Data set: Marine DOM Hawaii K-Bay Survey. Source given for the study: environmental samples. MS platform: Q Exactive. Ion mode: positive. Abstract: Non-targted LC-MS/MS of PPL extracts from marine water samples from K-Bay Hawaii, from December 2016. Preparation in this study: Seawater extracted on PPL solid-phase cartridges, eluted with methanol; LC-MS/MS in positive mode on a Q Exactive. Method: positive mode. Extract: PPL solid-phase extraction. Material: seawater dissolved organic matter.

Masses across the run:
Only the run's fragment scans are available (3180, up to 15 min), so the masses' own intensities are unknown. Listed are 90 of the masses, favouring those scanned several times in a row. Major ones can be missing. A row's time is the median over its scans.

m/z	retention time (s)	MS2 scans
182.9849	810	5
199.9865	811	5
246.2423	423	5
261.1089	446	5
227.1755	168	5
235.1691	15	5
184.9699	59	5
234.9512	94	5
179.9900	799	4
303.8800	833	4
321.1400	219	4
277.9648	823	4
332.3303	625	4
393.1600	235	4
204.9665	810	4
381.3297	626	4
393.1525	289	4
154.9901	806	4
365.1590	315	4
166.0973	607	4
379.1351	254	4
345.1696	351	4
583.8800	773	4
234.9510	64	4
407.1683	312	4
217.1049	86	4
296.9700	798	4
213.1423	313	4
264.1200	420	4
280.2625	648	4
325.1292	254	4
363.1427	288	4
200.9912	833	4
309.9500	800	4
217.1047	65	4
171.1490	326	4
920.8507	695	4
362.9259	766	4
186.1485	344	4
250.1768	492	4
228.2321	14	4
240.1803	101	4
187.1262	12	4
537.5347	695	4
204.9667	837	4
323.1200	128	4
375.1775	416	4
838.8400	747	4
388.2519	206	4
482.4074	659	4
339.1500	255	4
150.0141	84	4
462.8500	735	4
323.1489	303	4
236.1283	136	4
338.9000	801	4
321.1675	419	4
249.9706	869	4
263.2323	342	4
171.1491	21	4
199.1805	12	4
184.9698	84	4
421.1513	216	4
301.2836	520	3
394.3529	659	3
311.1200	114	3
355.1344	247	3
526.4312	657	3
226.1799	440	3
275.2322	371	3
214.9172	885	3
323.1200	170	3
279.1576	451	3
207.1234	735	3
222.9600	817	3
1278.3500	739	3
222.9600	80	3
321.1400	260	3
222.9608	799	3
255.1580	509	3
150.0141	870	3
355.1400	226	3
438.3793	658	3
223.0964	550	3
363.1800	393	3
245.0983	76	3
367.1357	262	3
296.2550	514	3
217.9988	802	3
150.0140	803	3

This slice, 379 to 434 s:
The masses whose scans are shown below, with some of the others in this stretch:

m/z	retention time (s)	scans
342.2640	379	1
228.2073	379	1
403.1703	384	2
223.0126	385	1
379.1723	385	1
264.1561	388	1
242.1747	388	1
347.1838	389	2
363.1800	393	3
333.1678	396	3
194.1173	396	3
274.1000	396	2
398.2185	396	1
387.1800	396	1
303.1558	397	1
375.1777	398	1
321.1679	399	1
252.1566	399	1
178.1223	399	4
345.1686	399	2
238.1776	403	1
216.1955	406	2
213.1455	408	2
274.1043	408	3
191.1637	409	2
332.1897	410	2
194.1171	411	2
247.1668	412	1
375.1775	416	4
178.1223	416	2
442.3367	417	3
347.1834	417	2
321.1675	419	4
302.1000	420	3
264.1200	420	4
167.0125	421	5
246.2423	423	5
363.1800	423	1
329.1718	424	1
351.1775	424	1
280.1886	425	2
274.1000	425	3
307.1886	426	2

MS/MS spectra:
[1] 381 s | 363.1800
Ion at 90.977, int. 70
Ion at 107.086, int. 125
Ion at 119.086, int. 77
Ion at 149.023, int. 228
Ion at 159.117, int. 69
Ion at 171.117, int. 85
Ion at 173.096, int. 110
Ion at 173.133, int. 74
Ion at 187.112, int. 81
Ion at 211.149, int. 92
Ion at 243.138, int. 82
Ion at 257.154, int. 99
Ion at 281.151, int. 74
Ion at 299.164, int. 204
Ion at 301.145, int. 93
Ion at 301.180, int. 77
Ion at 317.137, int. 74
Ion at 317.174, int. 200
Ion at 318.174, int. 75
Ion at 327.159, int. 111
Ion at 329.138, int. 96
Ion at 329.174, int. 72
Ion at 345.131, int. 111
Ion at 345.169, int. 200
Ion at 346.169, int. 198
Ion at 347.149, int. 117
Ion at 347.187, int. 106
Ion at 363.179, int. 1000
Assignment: The ion is C20H27O6+. Confidence 1.00.
Peaks:
- m/z 107.086 C8H11+
- m/z 119.086 C9H11+
- m/z 149.023 C8H5O3+
- m/z 159.117 C12H15+
- m/z 171.117 C13H15+
- m/z 173.096 C12H13O+
- m/z 173.133 C13H17+
- m/z 187.112 C13H15O+
- m/z 211.149 C16H19+
- m/z 243.138 C16H19O2+
- m/z 257.154 C17H21O2+
- m/z 299.164 C19H23O3+ loss of CH2O2 + H2O
- m/z 301.180 C19H25O3+ loss of CH2O3
- m/z 317.137 C18H21O5+ loss of C2H6O
- m/z 317.174 C19H25O4+ loss of CH2O2
- m/z 327.159 C20H23O4+ loss of 2 H2O
- m/z 329.138 C19H21O5+
- m/z 345.169 C20H25O5+ loss of H2O
- m/z 347.149 C19H23O6+ loss of CH4
- m/z 363.179 C20H27O6+ (precursor)

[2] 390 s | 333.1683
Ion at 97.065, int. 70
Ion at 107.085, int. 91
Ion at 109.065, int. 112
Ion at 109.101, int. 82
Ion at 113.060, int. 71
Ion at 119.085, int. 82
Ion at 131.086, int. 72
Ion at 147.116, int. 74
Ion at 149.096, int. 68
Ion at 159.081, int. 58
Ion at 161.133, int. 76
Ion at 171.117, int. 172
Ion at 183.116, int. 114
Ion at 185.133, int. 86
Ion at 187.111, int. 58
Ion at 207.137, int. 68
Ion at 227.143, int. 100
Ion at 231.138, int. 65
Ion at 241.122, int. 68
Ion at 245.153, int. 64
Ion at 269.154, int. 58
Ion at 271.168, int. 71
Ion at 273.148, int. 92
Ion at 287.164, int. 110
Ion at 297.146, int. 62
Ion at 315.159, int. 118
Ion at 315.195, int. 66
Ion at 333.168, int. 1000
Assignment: The ion is C19H25O5+. Confidence 0.97.
Peaks:
- m/z 97.065 C6H9O+
- m/z 107.085 C8H11+
- m/z 109.065 C7H9O+
- m/z 109.101 C8H13+
- m/z 113.060 C6H9O2+
- m/z 119.085 C9H11+
- m/z 131.086 C10H11+
- m/z 147.116 C11H15+
- m/z 149.096 C10H13O+
- m/z 159.081 C11H11O+
- m/z 161.133 C12H17+
- m/z 171.117 C13H15+
- m/z 183.116 C14H15+
- m/z 185.133 C14H17+
- m/z 187.111 C13H15O+
- m/z 207.137 C13H19O2+
- m/z 227.143 C16H19O+
- m/z 231.138 C15H19O2+
- m/z 241.122 C16H17O2+ loss of C3H8O3
- m/z 245.153 C16H21O2+ loss of C3H4O3
- m/z 269.154 C18H21O2+ loss of CH2O2 + H2O
- m/z 271.168 C18H23O2+ loss of CH2O3
- m/z 273.148 C17H21O3+ loss of C2H4O2
- m/z 287.164 C18H23O3+ loss of CH2O2
- m/z 315.159 C19H23O4+ loss of H2O
- m/z 333.168 C19H25O5+ (precursor)

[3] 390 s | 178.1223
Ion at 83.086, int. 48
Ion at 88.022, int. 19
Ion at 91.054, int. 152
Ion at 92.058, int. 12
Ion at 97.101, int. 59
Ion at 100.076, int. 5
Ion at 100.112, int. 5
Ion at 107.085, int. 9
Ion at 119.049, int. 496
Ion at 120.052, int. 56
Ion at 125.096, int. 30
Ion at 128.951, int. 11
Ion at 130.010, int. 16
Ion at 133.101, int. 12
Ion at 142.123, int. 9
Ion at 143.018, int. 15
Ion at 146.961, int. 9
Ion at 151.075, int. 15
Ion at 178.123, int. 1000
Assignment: The ion is C11H16NO+. Confidence 1.00.
Candidates for C11H16NO [M]+, with the chance of each:
- trimethyl(phenacyl)azanium, C[N+](C)(C)CC(=O)c1ccccc1: 51%
- none of these: 49%
Peaks:
- m/z 83.086 C6H11+ loss of C5H5NO
- m/z 91.054 C7H7+ loss of C4H9NO
- m/z 97.101 C7H13+ loss of C4H3NO
- m/z 119.049 C8H7O+ loss of C3H9N
- m/z 125.096 C8H13O+ loss of C3H3N
- m/z 178.123 C11H16NO+ (precursor)

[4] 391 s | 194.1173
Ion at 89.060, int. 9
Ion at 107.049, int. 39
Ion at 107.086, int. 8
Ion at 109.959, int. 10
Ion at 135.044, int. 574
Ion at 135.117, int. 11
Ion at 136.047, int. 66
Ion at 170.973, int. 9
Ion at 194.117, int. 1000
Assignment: The ion is C11H16NO2+. Confidence 0.99.
Peaks:
- m/z 107.049 C7H7O+ loss of C4H9NO
- m/z 135.044 C8H7O2+ loss of C3H9N
- m/z 194.117 C11H16NO2+ (precursor)

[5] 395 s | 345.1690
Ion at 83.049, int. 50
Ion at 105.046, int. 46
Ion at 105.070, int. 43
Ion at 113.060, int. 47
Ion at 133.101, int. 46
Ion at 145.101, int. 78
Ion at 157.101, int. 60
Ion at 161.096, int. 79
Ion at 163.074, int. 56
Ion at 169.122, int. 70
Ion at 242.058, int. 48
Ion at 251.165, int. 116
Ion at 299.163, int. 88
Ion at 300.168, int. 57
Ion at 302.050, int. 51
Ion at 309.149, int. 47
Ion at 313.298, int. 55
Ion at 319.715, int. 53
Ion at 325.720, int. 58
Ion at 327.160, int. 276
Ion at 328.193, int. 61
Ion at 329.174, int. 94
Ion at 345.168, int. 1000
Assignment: The ion is C20H25O5+. Confidence 1.00.
Peaks:
- m/z 83.049 C5H7O+
- m/z 105.070 C8H9+
- m/z 113.060 C6H9O2+
- m/z 133.101 C10H13+
- m/z 145.101 C11H13+
- m/z 157.101 C12H13+
- m/z 161.096 C11H13O+
- m/z 163.074 C10H11O2+
- m/z 169.122 C10H17O2+
- m/z 242.058 C14H10O4+•
- m/z 309.149 C20H21O3+ loss of 2 H2O
- m/z 327.160 C20H23O4+ loss of H2O
- m/z 345.168 C20H25O5+ (precursor)

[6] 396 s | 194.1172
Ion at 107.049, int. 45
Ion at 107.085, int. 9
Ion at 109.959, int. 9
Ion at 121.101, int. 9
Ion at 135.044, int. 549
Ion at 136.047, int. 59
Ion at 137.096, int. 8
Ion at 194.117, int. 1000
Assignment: The ion is C11H16NO2+. Confidence 0.99.
Peaks:
- m/z 107.049 C7H7O+ loss of C4H9NO
- m/z 135.044 C8H7O2+ loss of C3H9N
- m/z 194.117 C11H16NO2+ (precursor)

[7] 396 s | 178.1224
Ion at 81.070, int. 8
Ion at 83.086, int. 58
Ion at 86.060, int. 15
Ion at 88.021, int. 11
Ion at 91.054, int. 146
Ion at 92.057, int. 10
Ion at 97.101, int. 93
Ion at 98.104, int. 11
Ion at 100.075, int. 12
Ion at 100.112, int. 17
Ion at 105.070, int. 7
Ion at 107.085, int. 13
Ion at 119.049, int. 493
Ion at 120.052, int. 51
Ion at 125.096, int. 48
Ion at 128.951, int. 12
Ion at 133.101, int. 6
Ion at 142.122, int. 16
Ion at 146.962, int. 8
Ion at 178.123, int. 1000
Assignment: The ion is C11H16NO+. Confidence 1.00.
Candidates for C11H16NO [M]+, with the chance of each:
- trimethyl(phenacyl)azanium, C[N+](C)(C)CC(=O)c1ccccc1: 51%
- none of these: 49%
Peaks:
- m/z 83.086 C6H11+ loss of C5H5NO
- m/z 91.054 C7H7+ loss of C4H9NO
- m/z 97.101 C7H13+ loss of C4H3NO
- m/z 119.049 C8H7O+ loss of C3H9N
- m/z 125.096 C8H13O+ loss of C3H3N
- m/z 178.123 C11H16NO+ (precursor)

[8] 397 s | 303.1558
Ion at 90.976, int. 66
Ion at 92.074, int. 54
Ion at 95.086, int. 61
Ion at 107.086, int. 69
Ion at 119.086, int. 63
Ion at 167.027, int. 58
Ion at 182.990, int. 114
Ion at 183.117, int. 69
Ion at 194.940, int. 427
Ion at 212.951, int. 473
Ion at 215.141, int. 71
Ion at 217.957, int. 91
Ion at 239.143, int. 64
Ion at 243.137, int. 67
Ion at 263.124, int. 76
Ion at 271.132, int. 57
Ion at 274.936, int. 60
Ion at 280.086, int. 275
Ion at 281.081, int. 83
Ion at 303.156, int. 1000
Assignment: Tentative composition C16H24NaO4+.

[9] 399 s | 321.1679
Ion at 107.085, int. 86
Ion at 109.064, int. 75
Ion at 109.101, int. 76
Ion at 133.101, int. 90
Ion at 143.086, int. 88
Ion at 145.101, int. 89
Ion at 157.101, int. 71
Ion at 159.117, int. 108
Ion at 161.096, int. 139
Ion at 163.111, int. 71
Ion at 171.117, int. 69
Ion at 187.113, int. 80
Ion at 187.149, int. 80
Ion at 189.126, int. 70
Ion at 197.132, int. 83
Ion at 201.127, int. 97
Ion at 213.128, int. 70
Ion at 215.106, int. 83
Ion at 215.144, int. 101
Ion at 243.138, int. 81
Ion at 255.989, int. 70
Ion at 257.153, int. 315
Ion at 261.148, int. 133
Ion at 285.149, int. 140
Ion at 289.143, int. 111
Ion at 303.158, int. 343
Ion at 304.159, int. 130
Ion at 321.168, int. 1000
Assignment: The ion is C18H25O5+. Confidence 1.00.
Peaks:
- m/z 107.085 C8H11+
- m/z 109.064 C7H9O+
- m/z 109.101 C8H13+
- m/z 133.101 C10H13+
- m/z 143.086 C11H11+
- m/z 145.101 C11H13+
- m/z 157.101 C12H13+
- m/z 159.117 C12H15+
- m/z 161.096 C11H13O+
- m/z 163.111 C11H15O+
- m/z 171.117 C13H15+
- m/z 187.149 C14H19+
- m/z 197.132 C15H17+
- m/z 201.127 C14H17O+
- m/z 213.128 C15H17O+
- m/z 215.106 C14H15O2+
- m/z 215.144 C15H19O+
- m/z 243.138 C16H19O2+ loss of C2H6O3
- m/z 257.153 C17H21O2+ loss of CH2O2 + H2O
- m/z 261.148 C16H21O3+ loss of C2H4O2
- m/z 285.149 C18H21O3+ loss of 2 H2O
- m/z 289.143 C17H21O4+ loss of CH4O
- m/z 303.158 C18H23O4+ loss of H2O
- m/z 321.168 C18H25O5+ (precursor)

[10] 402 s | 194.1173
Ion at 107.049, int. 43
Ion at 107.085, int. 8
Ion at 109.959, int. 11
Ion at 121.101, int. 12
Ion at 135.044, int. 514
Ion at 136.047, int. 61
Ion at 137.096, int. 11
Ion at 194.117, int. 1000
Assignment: The ion is C11H16NO2+. Confidence 0.99.
Peaks:
- m/z 107.049 C7H7O+ loss of C4H9NO
- m/z 135.044 C8H7O2+ loss of C3H9N
- m/z 194.117 C11H16NO2+ (precursor)

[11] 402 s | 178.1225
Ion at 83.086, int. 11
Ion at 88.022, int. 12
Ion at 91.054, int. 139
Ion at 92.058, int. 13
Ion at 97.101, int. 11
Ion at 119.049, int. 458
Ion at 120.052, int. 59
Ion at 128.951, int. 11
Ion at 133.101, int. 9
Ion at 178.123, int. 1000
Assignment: The ion is C11H16NO+. Confidence 1.00.
Peaks:
- m/z 91.054 C7H7+ loss of C4H9NO
- m/z 119.049 C8H7O+ loss of C3H9N
- m/z 178.123 C11H16NO+ (precursor)

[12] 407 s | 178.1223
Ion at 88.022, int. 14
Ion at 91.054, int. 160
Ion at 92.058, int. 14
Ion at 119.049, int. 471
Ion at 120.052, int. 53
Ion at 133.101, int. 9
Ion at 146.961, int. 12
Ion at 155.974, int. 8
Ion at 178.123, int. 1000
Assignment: The ion is C11H16NO+. Confidence 1.00.
Peaks:
- m/z 91.054 C7H7+ loss of C4H9NO
- m/z 119.049 C8H7O+ loss of C3H9N
- m/z 178.123 C11H16NO+ (precursor)

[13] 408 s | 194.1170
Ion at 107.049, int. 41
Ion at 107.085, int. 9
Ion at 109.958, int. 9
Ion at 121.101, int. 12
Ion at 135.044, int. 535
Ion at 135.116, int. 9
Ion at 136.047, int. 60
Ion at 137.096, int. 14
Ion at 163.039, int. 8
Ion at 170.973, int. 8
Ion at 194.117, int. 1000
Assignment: The ion is C11H16NO2+. Confidence 0.99.
Peaks:
- m/z 107.049 C7H7O+ loss of C4H9NO
- m/z 135.044 C8H7O2+ loss of C3H9N
- m/z 194.117 C11H16NO2+ (precursor)

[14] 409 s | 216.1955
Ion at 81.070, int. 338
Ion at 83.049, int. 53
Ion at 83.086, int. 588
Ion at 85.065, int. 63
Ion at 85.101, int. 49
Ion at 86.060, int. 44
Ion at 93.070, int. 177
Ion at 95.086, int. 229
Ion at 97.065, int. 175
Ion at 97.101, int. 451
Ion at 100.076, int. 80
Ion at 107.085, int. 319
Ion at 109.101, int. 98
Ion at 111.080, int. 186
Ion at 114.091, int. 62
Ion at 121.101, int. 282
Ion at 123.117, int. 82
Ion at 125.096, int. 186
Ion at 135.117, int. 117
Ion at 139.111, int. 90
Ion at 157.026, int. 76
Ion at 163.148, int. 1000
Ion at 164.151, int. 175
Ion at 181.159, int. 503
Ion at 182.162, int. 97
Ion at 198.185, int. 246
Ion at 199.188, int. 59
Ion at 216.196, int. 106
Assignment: The ion is C12H26NO2+. Confidence 1.00.
Peaks:
- m/z 81.070 C6H9+
- m/z 83.049 C5H7O+
- m/z 83.086 C6H11+
- m/z 85.065 C5H9O+
- m/z 85.101 C6H13+
- m/z 86.060 C4H8NO+
- m/z 93.070 C7H9+
- m/z 95.086 C7H11+
- m/z 97.065 C6H9O+
- m/z 97.101 C7H13+
- m/z 100.076 C5H10NO+
- m/z 107.085 C8H11+
- m/z 109.101 C8H13+
- m/z 111.080 C7H11O+
- m/z 114.091 C6H12NO+
- m/z 121.101 C9H13+
- m/z 123.117 C9H15+
- m/z 135.117 C10H15+
- m/z 139.111 C9H15O+
- m/z 163.148 C12H19+ loss of 2 H2O + NH3
- m/z 181.159 C12H21O+ loss of H2O + NH3
- m/z 198.185 C12H24NO+ loss of H2O
- m/z 216.196 C12H26NO2+ (precursor)

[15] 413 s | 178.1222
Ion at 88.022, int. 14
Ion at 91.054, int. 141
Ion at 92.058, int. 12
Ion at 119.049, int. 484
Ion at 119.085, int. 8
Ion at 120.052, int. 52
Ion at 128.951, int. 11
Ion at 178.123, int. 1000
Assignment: The ion is C11H16NO+. Confidence 1.00.
Peaks:
- m/z 91.054 C7H7+ loss of C4H9NO
- m/z 119.049 C8H7O+ loss of C3H9N
- m/z 178.123 C11H16NO+ (precursor)

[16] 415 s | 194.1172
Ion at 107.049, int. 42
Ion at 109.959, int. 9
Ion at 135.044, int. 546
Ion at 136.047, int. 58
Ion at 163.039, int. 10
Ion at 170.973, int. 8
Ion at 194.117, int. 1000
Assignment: The ion is C11H16NO2+. Confidence 0.99.
Peaks:
- m/z 107.049 C7H7O+ loss of C4H9NO
- m/z 135.044 C8H7O2+ loss of C3H9N
- m/z 194.117 C11H16NO2+ (precursor)

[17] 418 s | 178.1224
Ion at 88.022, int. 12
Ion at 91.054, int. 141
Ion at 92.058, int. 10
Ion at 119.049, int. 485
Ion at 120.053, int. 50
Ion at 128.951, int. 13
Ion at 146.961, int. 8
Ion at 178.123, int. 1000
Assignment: The ion is C11H16NO+. Confidence 1.00.
Peaks:
- m/z 91.054 C7H7+ loss of C4H9NO
- m/z 119.049 C8H7O+ loss of C3H9N
- m/z 178.123 C11H16NO+ (precursor)

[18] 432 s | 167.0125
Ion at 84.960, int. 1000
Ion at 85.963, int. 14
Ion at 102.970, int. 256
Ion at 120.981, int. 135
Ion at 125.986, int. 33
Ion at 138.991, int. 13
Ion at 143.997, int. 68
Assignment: Likely inorganic or metal-containing ion. Confidence 0.80.

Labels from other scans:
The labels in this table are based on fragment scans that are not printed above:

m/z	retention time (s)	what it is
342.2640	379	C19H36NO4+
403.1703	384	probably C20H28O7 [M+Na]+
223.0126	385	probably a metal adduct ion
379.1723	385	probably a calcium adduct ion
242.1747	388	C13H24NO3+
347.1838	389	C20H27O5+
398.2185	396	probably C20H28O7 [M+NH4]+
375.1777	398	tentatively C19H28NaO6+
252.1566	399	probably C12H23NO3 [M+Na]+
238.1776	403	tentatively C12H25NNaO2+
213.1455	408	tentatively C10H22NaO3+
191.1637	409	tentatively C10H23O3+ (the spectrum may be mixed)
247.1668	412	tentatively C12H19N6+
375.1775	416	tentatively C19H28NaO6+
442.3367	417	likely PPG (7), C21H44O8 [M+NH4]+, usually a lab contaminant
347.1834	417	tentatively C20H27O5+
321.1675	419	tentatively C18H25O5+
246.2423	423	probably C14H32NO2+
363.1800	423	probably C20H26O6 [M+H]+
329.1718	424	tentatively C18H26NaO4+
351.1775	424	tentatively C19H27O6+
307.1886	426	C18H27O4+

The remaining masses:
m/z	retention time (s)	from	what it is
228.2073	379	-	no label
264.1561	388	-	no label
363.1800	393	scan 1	C20H27O6+
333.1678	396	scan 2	C19H25O5+
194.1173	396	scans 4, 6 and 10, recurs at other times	C11H16NO2+ (perhaps background, or a peak's tail)
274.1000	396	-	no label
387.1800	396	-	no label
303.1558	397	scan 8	tentatively C16H24NaO4+
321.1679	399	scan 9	C18H25O5+
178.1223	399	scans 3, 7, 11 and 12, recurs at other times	C11H16NO+ (perhaps background, or a peak's tail)
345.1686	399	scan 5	C20H25O5+
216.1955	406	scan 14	C12H26NO2+
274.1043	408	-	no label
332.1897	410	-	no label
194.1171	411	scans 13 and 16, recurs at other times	C11H16NO2+ (perhaps background, or a peak's tail)
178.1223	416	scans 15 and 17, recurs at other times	C11H16NO+ (perhaps background, or a peak's tail)
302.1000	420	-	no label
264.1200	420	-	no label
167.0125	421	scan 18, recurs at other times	probably an inorganic or metal-containing ion (perhaps background, or a peak's tail)
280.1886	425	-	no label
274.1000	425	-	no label